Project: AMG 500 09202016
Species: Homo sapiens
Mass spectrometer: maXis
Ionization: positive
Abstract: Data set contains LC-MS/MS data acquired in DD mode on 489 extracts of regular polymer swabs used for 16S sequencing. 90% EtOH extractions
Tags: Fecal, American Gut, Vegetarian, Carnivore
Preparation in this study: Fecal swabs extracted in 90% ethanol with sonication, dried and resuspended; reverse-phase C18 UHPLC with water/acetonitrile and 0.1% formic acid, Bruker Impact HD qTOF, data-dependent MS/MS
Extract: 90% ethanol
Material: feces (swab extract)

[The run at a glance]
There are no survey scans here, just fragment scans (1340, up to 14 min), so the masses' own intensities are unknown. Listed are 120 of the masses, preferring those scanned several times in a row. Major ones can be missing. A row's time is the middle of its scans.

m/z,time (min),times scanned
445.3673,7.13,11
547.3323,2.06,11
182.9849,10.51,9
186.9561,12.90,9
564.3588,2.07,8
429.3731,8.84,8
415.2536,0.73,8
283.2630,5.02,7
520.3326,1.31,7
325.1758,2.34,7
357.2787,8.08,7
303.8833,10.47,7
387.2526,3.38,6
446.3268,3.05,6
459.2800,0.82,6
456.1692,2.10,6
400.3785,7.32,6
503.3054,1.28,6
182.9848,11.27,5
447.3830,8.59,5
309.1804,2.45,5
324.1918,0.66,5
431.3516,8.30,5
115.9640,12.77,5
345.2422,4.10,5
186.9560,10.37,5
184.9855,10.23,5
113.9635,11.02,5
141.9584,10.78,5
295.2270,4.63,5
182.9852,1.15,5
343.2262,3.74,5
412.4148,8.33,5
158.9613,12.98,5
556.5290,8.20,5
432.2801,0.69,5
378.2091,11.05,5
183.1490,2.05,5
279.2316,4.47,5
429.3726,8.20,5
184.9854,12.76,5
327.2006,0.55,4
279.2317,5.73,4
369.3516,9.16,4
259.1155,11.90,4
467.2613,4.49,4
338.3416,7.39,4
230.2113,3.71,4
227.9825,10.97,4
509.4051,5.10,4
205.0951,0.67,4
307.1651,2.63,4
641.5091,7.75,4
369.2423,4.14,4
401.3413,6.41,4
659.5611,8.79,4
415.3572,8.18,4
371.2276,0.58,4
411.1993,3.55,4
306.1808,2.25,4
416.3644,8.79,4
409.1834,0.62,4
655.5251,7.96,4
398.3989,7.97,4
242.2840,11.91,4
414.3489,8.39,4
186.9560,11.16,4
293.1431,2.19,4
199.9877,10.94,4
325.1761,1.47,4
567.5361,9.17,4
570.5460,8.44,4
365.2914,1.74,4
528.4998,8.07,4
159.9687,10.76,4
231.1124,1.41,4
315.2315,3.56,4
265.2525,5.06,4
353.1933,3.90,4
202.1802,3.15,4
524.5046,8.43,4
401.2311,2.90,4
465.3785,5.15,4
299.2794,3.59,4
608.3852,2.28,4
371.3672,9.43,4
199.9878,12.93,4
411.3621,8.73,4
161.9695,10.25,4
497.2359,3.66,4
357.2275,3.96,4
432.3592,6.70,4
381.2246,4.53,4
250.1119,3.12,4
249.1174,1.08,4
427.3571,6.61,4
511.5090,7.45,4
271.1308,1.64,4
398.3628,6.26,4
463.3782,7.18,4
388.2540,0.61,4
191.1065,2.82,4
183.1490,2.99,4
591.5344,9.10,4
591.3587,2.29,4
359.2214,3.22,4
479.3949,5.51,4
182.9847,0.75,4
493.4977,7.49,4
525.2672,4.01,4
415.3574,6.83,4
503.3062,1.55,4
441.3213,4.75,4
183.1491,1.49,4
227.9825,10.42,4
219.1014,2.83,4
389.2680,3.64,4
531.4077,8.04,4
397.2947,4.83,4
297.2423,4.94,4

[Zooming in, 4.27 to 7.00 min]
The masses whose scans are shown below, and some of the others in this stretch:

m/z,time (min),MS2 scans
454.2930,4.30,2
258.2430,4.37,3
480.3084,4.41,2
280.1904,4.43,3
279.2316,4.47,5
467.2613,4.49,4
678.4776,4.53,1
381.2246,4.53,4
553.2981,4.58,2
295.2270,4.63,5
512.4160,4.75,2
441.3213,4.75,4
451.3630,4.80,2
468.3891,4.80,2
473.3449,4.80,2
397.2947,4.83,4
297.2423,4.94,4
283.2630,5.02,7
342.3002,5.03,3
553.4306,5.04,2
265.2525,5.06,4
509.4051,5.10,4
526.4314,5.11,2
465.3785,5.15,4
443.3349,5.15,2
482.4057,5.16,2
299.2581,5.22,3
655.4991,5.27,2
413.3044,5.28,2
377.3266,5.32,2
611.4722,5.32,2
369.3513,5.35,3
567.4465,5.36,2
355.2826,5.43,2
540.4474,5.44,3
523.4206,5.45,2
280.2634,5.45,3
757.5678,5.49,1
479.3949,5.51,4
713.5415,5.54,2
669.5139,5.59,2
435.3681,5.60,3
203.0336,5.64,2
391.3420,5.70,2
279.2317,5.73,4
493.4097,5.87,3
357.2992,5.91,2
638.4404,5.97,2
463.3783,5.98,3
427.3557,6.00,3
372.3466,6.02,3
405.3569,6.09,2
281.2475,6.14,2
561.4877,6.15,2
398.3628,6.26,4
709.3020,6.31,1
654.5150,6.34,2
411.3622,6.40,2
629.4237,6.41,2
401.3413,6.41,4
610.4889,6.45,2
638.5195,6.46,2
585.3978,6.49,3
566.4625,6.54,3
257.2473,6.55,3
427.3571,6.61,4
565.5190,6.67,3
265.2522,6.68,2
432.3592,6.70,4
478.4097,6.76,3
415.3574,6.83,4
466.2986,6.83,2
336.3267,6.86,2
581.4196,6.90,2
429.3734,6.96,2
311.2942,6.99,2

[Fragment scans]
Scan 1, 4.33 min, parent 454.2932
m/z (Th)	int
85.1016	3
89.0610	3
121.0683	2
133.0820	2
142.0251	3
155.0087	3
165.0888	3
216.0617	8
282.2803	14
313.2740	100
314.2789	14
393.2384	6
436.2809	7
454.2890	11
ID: Lipid: LPE 16:0 (C21H44NO7P, [M+H]+). Branching and the place of the chain on the backbone are not determined.
Peaks: 454.2890 C21H45NO7P+ precursor | 436.2809 C21H43NO6P+ | 393.2384 C19H38O6P+ | 313.2740 C19H37O3+

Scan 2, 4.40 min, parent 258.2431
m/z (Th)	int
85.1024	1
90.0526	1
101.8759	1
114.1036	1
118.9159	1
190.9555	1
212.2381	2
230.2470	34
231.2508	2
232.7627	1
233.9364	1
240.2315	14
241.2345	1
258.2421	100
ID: C15H32NO2+; most likely C15H31NO2 as [M+H]+. No structure assigned.
Peaks: 258.2421 C15H32NO2+ precursor | 240.2315 C15H30NO+ | 230.2470 C14H32NO+

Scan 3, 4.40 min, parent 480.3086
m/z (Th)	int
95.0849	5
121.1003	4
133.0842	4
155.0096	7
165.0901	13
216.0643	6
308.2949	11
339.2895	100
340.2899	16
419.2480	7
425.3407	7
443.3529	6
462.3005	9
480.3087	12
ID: LPE 18:1, C23H46NO7P, [M+H]+; lysophosphatidylethanolamine by its class-specific fragments.
Peaks: 480.3087 C23H47NO7P+ precursor | 339.2895 C21H39O3+ | 308.2949 C20H38NO+ | 165.0901 C10H13O2+ | 155.0096 C3H8O5P+ | 95.0849 C7H11+

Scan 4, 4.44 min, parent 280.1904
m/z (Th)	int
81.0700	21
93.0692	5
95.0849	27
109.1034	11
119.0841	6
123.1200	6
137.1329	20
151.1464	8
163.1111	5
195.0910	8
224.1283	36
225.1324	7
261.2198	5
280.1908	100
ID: Composition C16H26NO3+; not identified further.
Peaks: 280.1908 C16H26NO3+ precursor | 224.1283 C12H18NO3+ | 163.1111 C11H15O+ | 137.1329 C10H17+ | 95.0849 C7H11+ | 93.0692 C7H9+ | 81.0700 C6H9+

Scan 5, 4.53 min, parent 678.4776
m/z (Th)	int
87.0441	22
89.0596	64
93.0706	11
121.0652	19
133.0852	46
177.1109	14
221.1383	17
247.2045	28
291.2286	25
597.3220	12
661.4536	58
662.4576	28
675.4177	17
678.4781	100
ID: C35H68NO11+; most likely C35H64O11 as [M+NH4]+. No structure assigned. Likely class: Phenol ethers.
Peaks: 678.4781 C35H68NO11+ precursor | 661.4536 C35H65O11+ | 247.2045 C17H27O+ | 221.1383 C10H21O5+ | 133.0852 C6H13O3+ | 121.0652 C8H9O+ | 93.0706 C7H9+ | 89.0596 C4H9O2+ | 87.0441 C4H7O2+
Structure candidates for C35H64O11 [M+NH4]+, most likely first: CCCCCCCCCc1ccc(OCCOCCOCCOCCOCCOCCOCCOCCOCCOCCO)cc1 (0.43) | CC(C)CCCCCCc1ccc(OCCOCCOCCOCCOCCOCCOCCOCCOCCOCCO)cc1 (0.05) | CCCCCCCCCc1ccccc1OCCOCCOCCOCCOCCOCCOCCOCCOCCOCCO (0.04) | not listed (0.48)

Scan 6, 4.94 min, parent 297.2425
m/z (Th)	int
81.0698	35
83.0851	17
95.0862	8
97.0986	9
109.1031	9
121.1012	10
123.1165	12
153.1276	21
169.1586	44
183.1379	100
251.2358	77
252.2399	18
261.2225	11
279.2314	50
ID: Composition C18H33O3+; not identified further.
Peaks: 279.2314 C18H31O2+ | 251.2358 C17H31O+ | 183.1379 C11H19O2+ | 169.1586 C11H21O+ | 153.1276 C10H17O+ | 123.1165 C9H15+ | 121.1012 C9H13+ | 95.0862 C7H11+ | 83.0851 C6H11+ | 81.0698 C6H9+

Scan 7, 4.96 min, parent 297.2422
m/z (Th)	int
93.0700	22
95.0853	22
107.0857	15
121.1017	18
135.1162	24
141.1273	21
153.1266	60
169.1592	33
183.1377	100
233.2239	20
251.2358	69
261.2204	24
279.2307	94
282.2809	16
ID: Composition C18H33O3+; not identified further.
Peaks: 279.2307 C18H31O2+ | 261.2204 C18H29O+ | 251.2358 C17H31O+ | 183.1377 C11H19O2+ | 169.1592 C11H21O+ | 153.1266 C10H17O+ | 141.1273 C9H17O+ | 135.1162 C10H15+ | 121.1017 C9H13+ | 107.0857 C8H11+ | 95.0853 C7H11+ | 93.0700 C7H9+

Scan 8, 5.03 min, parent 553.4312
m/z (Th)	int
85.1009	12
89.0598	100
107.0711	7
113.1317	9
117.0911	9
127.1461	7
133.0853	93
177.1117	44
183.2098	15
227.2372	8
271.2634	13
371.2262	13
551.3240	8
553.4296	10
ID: C29H61O9+; most likely C29H60O9 as [M+H]+. No structure assigned. Likely class: Organooxygen compounds.
Peaks: 553.4296 C29H61O9+ precursor | 371.2262 C16H35O9+ | 271.2634 C17H35O2+ | 227.2372 C15H31O+ | 183.2098 C13H27+ | 177.1117 C8H17O4+ | 133.0853 C6H13O3+ | 117.0911 C6H13O2+ | 113.1317 C8H17+ | 107.0711 C4H11O3+ | 89.0598 C4H9O2+ | 85.1009 C6H13+
Structure candidates for C29H60O9 [M+H]+, most likely first: CCCCCCCCCCCCCOCCOCCOCCOCCOCCOCCOCCOCCO (0.36) | CC(C)CCCCCCCCCCOCCOCCOCCOCCOCCOCCOCCOCCO (0.05) | not listed (0.59)

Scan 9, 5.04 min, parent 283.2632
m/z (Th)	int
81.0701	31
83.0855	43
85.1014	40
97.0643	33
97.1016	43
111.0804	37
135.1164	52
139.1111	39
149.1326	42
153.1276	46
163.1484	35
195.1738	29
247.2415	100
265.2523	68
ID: Composition C18H35O2+; not identified further.
Peaks: 265.2523 C18H33O+ | 247.2415 C18H31+ | 195.1738 C13H23O+ | 153.1276 C10H17O+ | 149.1326 C11H17+ | 139.1111 C9H15O+ | 135.1164 C10H15+ | 111.0804 C7H11O+ | 97.1016 C7H13+ | 97.0643 C6H9O+ | 85.1014 C6H13+ | 83.0855 C6H11+ | 81.0701 C6H9+

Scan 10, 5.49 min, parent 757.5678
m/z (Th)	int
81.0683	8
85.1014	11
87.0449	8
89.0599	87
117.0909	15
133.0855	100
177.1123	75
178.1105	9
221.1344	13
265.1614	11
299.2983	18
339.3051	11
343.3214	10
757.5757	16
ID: C39H81O13+; most likely C39H80O13 as [M+H]+. No structure assigned. Likely class: Organooxygen compounds.
Peaks: 343.3214 C21H43O3+ | 339.3051 C25H39+ | 177.1123 C8H17O4+ | 133.0855 C6H13O3+ | 117.0909 C6H13O2+ | 89.0599 C4H9O2+ | 87.0449 C4H7O2+ | 85.1014 C6H13+
Structure candidates for C39H80O13 [M+H]+, most likely first: CCCCCCCCCCCCCCCOCCOCCOCCOCCOCCOCCOCCOCCOCCOCCOCCOCCO (0.18) | CCCCCCCCCCCCOCCOCCOCCOCCOCCOCCOCCOCCOCCOCCOCCOCCOC(C)C (0.06) | CCCCCCCCCCCCCOCC(C)OCC(C)OCCOCCOCCOCCOCCOCCOCCOCCOCCOCCO (in silico) (0.03) | not listed (0.73)

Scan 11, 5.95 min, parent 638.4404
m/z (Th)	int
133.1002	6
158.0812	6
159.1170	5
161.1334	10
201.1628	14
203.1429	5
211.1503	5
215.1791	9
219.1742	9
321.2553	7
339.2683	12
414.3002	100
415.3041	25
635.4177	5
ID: C39H60NO6+; most likely C39H59NO6 as [M+H]+. No structure assigned.
Peaks: 414.3002 C26H40NO3+ | 339.2683 C24H35O+ | 219.1742 C15H23O+ | 215.1791 C16H23+ | 203.1429 C14H19O+ | 201.1628 C15H21+ | 159.1170 C12H15+ | 158.0812 C7H12NO3+ | 133.1002 C10H13+
Structure candidates for C39H59NO6 [M+H]+, most likely first: CC(C)Cc1ccc(C(C)C(=O)OC2CCC3(C)C(C2)CC(O)C2C3CCC3(C)C(C(C)CCC(=O)NCC(=O)O)CCC23)cc1 (in silico) (0.14) | CC(C)Cc1ccc(C(C)C(=O)OC2CC3CC(O)CCC3(C)C3CCC4(C)C(C(C)CCC(=O)NCC(=O)O)CCC4C23)cc1 (in silico) (0.04) | not listed (0.82)

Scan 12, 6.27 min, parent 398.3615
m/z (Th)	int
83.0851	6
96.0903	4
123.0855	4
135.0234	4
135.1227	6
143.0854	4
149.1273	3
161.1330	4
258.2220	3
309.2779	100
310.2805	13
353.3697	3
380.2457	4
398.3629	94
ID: Tentative composition C24H48NO3+.
Peaks: 398.3629 C24H48NO3+ precursor | 309.2779 C20H37O2+ | 143.0854 C11H11+ | 83.0851 C6H11+

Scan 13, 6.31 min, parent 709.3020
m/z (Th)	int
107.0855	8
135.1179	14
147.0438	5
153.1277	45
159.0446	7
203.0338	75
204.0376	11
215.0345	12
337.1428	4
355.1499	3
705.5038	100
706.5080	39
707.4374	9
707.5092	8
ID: By mass alone: 153.1277 C10H17O+, 107.0855 C8H11+.

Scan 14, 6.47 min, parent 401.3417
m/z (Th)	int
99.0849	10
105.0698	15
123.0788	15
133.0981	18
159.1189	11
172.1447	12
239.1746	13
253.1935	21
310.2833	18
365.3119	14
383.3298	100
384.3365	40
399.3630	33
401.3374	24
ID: C27H45O2+; most likely C27H44O2 as [M+H]+. No structure assigned.

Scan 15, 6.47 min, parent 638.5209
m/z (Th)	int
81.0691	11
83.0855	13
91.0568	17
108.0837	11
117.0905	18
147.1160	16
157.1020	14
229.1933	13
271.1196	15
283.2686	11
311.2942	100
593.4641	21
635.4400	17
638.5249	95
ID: Precursor loses C2H7N to 593.4641. By mass alone: 147.1160 C11H15+, 117.0905 C6H13O2+, 83.0855 C6H11+.

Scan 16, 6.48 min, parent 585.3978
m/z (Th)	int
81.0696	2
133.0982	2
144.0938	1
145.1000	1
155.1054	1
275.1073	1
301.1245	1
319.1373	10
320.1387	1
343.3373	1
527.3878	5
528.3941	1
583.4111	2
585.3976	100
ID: Tentatively CCCCCCCCCCCCCCCCCC(=O)OCCOCCOCCOCCOCCOCC(=O)O or a related isomer (C30H58O9, [M+Na]+). Likely class: Carboxylic acids and derivatives. This scan alone may not settle the call.
Peaks: 585.3976 C30H58NaO9+ precursor | 319.1373 C14H23O8+ | 301.1245 C12H22NaO7+ | 81.0696 C6H9+

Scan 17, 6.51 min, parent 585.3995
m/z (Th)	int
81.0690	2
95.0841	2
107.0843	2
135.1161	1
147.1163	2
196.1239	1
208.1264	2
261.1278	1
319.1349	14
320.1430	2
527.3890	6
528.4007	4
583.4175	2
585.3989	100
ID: Tentatively CCCCCCCCCCCCCCCCCC(=O)OCCOCCOCCOCCOCCOCC(=O)O or a related isomer (C30H58O9, [M+Na]+). This scan alone may not settle the call.
Peaks: 585.3989 C30H58NaO9+ precursor | 319.1349 C12H24NaO8+ | 147.1163 C11H15+ | 135.1161 C10H15+ | 81.0690 C6H9+

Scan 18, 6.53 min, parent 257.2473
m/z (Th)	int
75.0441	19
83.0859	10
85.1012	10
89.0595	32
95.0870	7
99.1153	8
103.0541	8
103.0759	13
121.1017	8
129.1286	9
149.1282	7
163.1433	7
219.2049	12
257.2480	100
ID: C16H33O2+; most likely C16H32O2 as [M+H]+. No structure assigned. Likely class: Fatty Acyls.
Peaks: 257.2480 C16H33O2+ precursor | 121.1017 C9H13+ | 103.0759 C5H11O2+ | 85.1012 C6H13+ | 83.0859 C6H11+ | 75.0441 C3H7O2+
Structure candidates for C16H32O2 [M+H]+, most likely first: Methyl pentadecanoate, CCCCCCCCCCCCCCC(=O)OC (0.28) | Palmitic acid, CCCCCCCCCCCCCCCC(=O)O (0.04) | not listed (0.68)

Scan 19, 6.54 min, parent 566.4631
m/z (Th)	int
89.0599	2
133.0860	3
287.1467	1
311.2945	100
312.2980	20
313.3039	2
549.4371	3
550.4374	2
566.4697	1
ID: Likely CCCCCCCCCCCCCCCCCC(=O)OCCOCCOCCOCCOCCOCCO or a close isomer (C30H60O8, [M+NH4]+). Likely class: Fatty Acyls.
Peaks: 311.2945 C20H39O2+

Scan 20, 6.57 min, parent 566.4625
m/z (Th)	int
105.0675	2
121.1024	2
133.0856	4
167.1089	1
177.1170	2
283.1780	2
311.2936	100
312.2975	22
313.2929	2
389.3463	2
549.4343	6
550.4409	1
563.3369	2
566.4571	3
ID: Likely CCCCCCCCCCCCCCCCCC(=O)OCCOCCOCCOCCOCCOCCO or a close isomer (C30H60O8, [M+NH4]+). Likely class: Fatty Acyls.
Peaks: 566.4571 C30H64NO8+ precursor | 549.4343 C30H61O8+ | 311.2936 C20H39O2+

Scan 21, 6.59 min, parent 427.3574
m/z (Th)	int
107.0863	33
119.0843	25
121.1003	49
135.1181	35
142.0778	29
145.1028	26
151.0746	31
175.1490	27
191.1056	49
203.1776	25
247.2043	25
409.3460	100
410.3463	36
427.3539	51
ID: Precursor loses H2O to 409.3460.

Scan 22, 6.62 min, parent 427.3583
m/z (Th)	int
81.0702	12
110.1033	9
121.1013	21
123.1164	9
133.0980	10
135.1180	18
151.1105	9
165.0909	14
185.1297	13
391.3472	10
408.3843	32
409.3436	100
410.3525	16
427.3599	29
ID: Composition C29H47O2+; not identified further. This scan alone may not settle the call.

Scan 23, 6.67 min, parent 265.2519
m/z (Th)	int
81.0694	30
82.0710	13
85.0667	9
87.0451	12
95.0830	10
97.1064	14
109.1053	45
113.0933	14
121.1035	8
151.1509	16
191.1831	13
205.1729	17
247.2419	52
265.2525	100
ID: Composition C18H33O+; not identified further. May be an in-source fragment.

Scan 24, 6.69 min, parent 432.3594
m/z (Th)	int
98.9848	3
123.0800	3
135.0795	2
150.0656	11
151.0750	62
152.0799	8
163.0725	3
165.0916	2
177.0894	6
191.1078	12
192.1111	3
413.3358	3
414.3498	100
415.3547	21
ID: Precursor loses H2O to 414.3498. Candidate ion formulas, none certain: C24H51NO3P+ 0.44.

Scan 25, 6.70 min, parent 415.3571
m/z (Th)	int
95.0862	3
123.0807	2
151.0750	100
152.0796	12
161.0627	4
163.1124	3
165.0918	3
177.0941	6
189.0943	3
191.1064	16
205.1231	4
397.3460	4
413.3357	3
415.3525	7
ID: Tentative composition C28H47O2+. This scan alone may not settle the call.
Peaks: 415.3525 C28H47O2+ precursor | 191.1064 C12H15O2+ | 151.0750 C9H11O2+
Structure candidates for C28H46O2 [M+H]+, most likely first: dehydro-gamma-tocopherol, Cc1c(O)cc2c(c1C)OC(C)(CCCC(C)CCCC(C)CCCC(C)C)C=C2 (0.11) | CC(C)=CCCC(C)CCCC(C)CCCC1(C)CCc2cc(O)c(C)c(C)c2O1 (0.07) | CC(=CCCC(C)CCCC1(C)CCc2cc(O)c(C)c(C)c2O1)CCCC(C)C (0.06) | Cc1cc(O)c(C)c2c1OC(C)(CCCC(C)CCCC(C)CCCC(C)C)C=C2 (0.06) | CC(=CCCC(C)CCCC1(C)CCc2c(C)c(O)cc(C)c2O1)CCCC(C)C (0.05) | not listed (0.65)

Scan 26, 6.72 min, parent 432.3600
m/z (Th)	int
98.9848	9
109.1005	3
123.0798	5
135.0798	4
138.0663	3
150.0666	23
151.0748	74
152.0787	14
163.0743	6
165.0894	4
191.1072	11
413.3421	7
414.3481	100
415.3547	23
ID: Candidate ion formulas, none certain: C24H51NO3P+ 0.18.

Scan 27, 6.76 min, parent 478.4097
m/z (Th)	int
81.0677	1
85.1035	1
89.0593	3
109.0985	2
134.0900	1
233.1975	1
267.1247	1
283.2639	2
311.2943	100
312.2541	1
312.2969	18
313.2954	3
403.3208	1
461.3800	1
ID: Composition C26H56NO6+; not identified further. Some main peaks are unassigned, so the spectrum may be mixed.

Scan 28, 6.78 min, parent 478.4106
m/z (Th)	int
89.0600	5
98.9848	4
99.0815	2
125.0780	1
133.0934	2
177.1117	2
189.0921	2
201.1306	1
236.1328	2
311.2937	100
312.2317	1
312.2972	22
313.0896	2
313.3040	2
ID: Composition C26H56NO6+; not identified further. Some main peaks are unassigned, so the spectrum may be mixed.

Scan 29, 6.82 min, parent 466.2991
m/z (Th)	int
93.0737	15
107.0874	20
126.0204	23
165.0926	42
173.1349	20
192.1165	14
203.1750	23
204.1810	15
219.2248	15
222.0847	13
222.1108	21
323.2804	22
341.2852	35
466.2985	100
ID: Tentative composition C26H44NO4S+. This scan alone may not settle the call.

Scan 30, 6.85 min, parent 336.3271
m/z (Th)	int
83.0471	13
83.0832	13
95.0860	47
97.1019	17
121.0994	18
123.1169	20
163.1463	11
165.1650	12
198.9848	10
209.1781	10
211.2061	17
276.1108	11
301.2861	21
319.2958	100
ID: Composition C22H42NO+; not identified further. This scan alone may not settle the call.

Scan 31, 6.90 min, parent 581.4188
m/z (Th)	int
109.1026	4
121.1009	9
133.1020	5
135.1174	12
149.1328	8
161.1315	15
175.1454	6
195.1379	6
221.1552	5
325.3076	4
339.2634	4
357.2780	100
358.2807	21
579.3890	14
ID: By mass alone: 149.1328 C11H17+, 121.1009 C9H13+.

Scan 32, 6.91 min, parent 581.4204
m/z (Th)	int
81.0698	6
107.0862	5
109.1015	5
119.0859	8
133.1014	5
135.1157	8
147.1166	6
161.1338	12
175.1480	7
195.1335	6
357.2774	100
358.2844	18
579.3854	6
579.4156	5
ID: C37H57O5+; most likely C37H56O5 as [M+H]+. No structure assigned.
Peaks: 357.2774 C24H37O2+ | 175.1480 C13H19+ | 147.1166 C11H15+ | 135.1157 C10H15+ | 133.1014 C10H13+ | 119.0859 C9H11+ | 109.1015 C8H13+ | 107.0862 C8H11+ | 81.0698 C6H9+
Structure candidates for C37H56O5 [M+H]+, most likely first: CC(C)Cc1ccc(C(C)C(=O)OC2CCC3(C)C(CCC4C3CC(O)C3(C)C(C(C)CCC(=O)O)CCC43)C2)cc1 (in silico) (0.11) | CC(C)Cc1ccc(C(C)C(=O)OC2CCC3(C)C(C2)CC(O)C2C3CCC3(C)C(C(C)CCC(=O)O)CCC23)cc1 (in silico) (0.03) | not listed (0.86)

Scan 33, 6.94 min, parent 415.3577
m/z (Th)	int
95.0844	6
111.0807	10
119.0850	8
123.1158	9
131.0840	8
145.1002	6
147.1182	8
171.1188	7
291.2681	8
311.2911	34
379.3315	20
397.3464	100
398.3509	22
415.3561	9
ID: Tentative composition C28H47O2+. This scan alone may not settle the call.
Peaks: 415.3561 C28H47O2+ precursor | 397.3464 C28H45O+ | 291.2681 C20H35O+ | 145.1002 C11H13+ | 123.1158 C9H15+ | 119.0850 C9H11+ | 111.0807 C7H11O+
Structure candidates for C28H46O2 [M+H]+, most likely first: CC(C)=CCCC(C)CCCC(C)CCCC1(C)CCc2cc(O)c(C)c(C)c2O1 (0.15) | CC(C)=CCCC(C)CCCC(C)CCCC1(C)CCc2c(C)c(O)cc(C)c2O1 (0.07) | not listed (0.78)

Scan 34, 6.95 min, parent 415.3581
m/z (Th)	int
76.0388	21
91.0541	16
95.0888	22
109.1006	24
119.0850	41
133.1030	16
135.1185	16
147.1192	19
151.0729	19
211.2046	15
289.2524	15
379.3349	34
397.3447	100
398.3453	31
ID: Tentative composition C28H47O2+. This scan alone may not settle the call.

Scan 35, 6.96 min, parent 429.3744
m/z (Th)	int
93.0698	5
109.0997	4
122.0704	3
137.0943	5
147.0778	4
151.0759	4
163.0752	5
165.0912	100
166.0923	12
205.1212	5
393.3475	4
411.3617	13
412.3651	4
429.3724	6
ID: By mass alone: 165.0912 C10H13O2+, 93.0698 C7H9+.

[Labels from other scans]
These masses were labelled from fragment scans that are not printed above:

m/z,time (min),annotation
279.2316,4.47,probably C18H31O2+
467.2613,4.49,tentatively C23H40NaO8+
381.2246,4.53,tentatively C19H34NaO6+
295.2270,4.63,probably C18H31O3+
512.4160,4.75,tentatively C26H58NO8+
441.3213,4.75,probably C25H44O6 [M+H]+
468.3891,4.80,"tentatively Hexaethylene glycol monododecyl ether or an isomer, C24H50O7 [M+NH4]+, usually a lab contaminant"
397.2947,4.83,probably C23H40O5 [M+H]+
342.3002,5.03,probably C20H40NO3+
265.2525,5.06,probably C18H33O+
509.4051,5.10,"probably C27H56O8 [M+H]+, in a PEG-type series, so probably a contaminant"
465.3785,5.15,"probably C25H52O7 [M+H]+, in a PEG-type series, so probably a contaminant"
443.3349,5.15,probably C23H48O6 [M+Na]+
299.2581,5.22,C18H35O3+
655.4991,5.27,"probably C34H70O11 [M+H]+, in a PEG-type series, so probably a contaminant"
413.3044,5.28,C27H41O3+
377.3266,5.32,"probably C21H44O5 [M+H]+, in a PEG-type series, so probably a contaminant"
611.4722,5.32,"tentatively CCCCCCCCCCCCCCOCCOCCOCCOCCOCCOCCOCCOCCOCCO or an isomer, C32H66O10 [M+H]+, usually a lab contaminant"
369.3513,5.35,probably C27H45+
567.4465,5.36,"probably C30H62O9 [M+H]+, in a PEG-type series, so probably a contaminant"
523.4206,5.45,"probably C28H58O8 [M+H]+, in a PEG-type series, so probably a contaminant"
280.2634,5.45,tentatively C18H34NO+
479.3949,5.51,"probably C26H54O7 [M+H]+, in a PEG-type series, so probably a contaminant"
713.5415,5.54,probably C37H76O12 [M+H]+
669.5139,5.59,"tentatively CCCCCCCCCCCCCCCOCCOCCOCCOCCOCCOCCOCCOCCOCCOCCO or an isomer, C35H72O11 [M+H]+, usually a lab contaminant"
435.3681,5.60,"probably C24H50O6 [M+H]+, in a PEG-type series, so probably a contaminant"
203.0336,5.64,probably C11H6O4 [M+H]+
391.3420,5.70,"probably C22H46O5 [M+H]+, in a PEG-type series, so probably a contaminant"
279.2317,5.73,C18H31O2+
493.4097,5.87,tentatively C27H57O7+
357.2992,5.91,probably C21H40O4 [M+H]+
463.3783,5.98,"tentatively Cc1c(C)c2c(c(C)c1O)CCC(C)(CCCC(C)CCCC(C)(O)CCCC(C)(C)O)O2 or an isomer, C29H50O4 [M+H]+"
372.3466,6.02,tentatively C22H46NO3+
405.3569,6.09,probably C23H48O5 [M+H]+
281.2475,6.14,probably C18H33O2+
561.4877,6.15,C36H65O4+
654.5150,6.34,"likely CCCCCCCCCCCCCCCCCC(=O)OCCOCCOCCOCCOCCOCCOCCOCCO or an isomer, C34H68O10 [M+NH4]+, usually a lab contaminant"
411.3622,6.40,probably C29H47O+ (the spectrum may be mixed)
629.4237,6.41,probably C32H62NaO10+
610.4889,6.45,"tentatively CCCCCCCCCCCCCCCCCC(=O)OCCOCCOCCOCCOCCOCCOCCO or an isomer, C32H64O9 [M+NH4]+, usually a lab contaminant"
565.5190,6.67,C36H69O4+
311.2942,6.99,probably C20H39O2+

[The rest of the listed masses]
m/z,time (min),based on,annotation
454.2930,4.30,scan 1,"LPE 16:0, C21H44NO7P [M+H]+"
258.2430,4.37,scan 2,probably C15H31NO2 [M+H]+
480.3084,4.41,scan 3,"LPE 18:1, C23H46NO7P [M+H]+"
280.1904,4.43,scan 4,C16H26NO3+
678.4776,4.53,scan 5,probably C35H64O11 [M+NH4]+
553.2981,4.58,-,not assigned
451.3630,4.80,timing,"probably [M+H]+ of the molecule that gives 468.3891 (tentatively Hexaethylene glycol monododecyl ether or an isomer), usually a lab contaminant"
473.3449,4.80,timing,"probably [M+Na]+ of the molecule that gives 468.3891 (tentatively Hexaethylene glycol monododecyl ether or an isomer), usually a lab contaminant"
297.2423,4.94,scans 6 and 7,C18H33O3+
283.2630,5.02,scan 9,C18H35O2+
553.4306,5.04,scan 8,"probably C29H60O9 [M+H]+, in a PEG-type series, so probably a contaminant"
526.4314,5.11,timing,"probably [M+NH4]+ of the molecule that gives 509.4051 (C27H56O8), in a PEG-type series, so probably a contaminant"
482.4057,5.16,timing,"probably [M+NH4]+ of the molecule that gives 465.3785 (C25H52O7), in a PEG-type series, so probably a contaminant"
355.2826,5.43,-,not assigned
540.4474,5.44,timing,"probably [M+NH4]+ of the molecule that gives 523.4206 (C28H58O8), in a PEG-type series, so probably a contaminant"
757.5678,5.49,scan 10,probably C39H80O13 [M+H]+
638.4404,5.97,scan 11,probably C39H59NO6 [M+H]+
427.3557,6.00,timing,probably [M+H-2H2O]+ of the molecule that gives 463.3783 (C29H50O4)
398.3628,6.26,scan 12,tentatively C24H48NO3+
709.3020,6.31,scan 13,not assigned
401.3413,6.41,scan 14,probably C27H44O2 [M+H]+
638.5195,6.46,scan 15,not assigned
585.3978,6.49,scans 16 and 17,"tentatively CCCCCCCCCCCCCCCCCC(=O)OCCOCCOCCOCCOCCOCC(=O)O or an isomer, C30H58O9 [M+Na]+, usually a lab contaminant"
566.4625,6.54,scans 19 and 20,"likely CCCCCCCCCCCCCCCCCC(=O)OCCOCCOCCOCCOCCOCCO or an isomer, C30H60O8 [M+NH4]+, usually a lab contaminant"
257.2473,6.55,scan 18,probably C16H32O2 [M+H]+
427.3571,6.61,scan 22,probably C29H47O2+
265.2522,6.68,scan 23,probably C18H33O+
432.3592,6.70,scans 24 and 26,not assigned
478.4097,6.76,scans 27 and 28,"probably C26H56NO6+ (the spectrum may be mixed), in a PEG-type series, so probably a contaminant"
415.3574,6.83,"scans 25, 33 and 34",tentatively C28H47O2+
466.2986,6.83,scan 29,tentatively C26H44NO4S+
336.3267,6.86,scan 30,probably C22H42NO+
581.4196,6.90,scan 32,probably C37H56O5 [M+H]+
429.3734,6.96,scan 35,not assigned

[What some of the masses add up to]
- At 4.80 min, 3 masses probably come from one molecule, tentatively Hexaethylene glycol monododecyl ether or an isomer (C24H50O7), usually a lab contaminant: 468.3891 [M+NH4]+, 451.3630 [M+H]+ and 473.3449 [M+Na]+.
- At 5.10 min, 2 masses probably come from one molecule, C27H56O8, in a PEG-type series, so probably a contaminant: 509.4051 [M+H]+ and 526.4314 [M+NH4]+.
- At 5.15 min, 2 masses probably come from one molecule, C25H52O7, in a PEG-type series, so probably a contaminant: 465.3785 [M+H]+ and 482.4057 [M+NH4]+.
- At 5.45 min, 2 masses probably come from one molecule, C28H58O8, in a PEG-type series, so probably a contaminant: 523.4206 [M+H]+ and 540.4474 [M+NH4]+.
- At 5.98 min, 2 masses probably come from one molecule, tentatively Cc1c(C)c2c(c(C)c1O)CCC(C)(CCCC(C)CCCC(C)(O)CCCC(C)(C)O)O2 or an isomer (C29H50O4): 463.3783 [M+H]+ and 427.3557 [M+H-2H2O]+.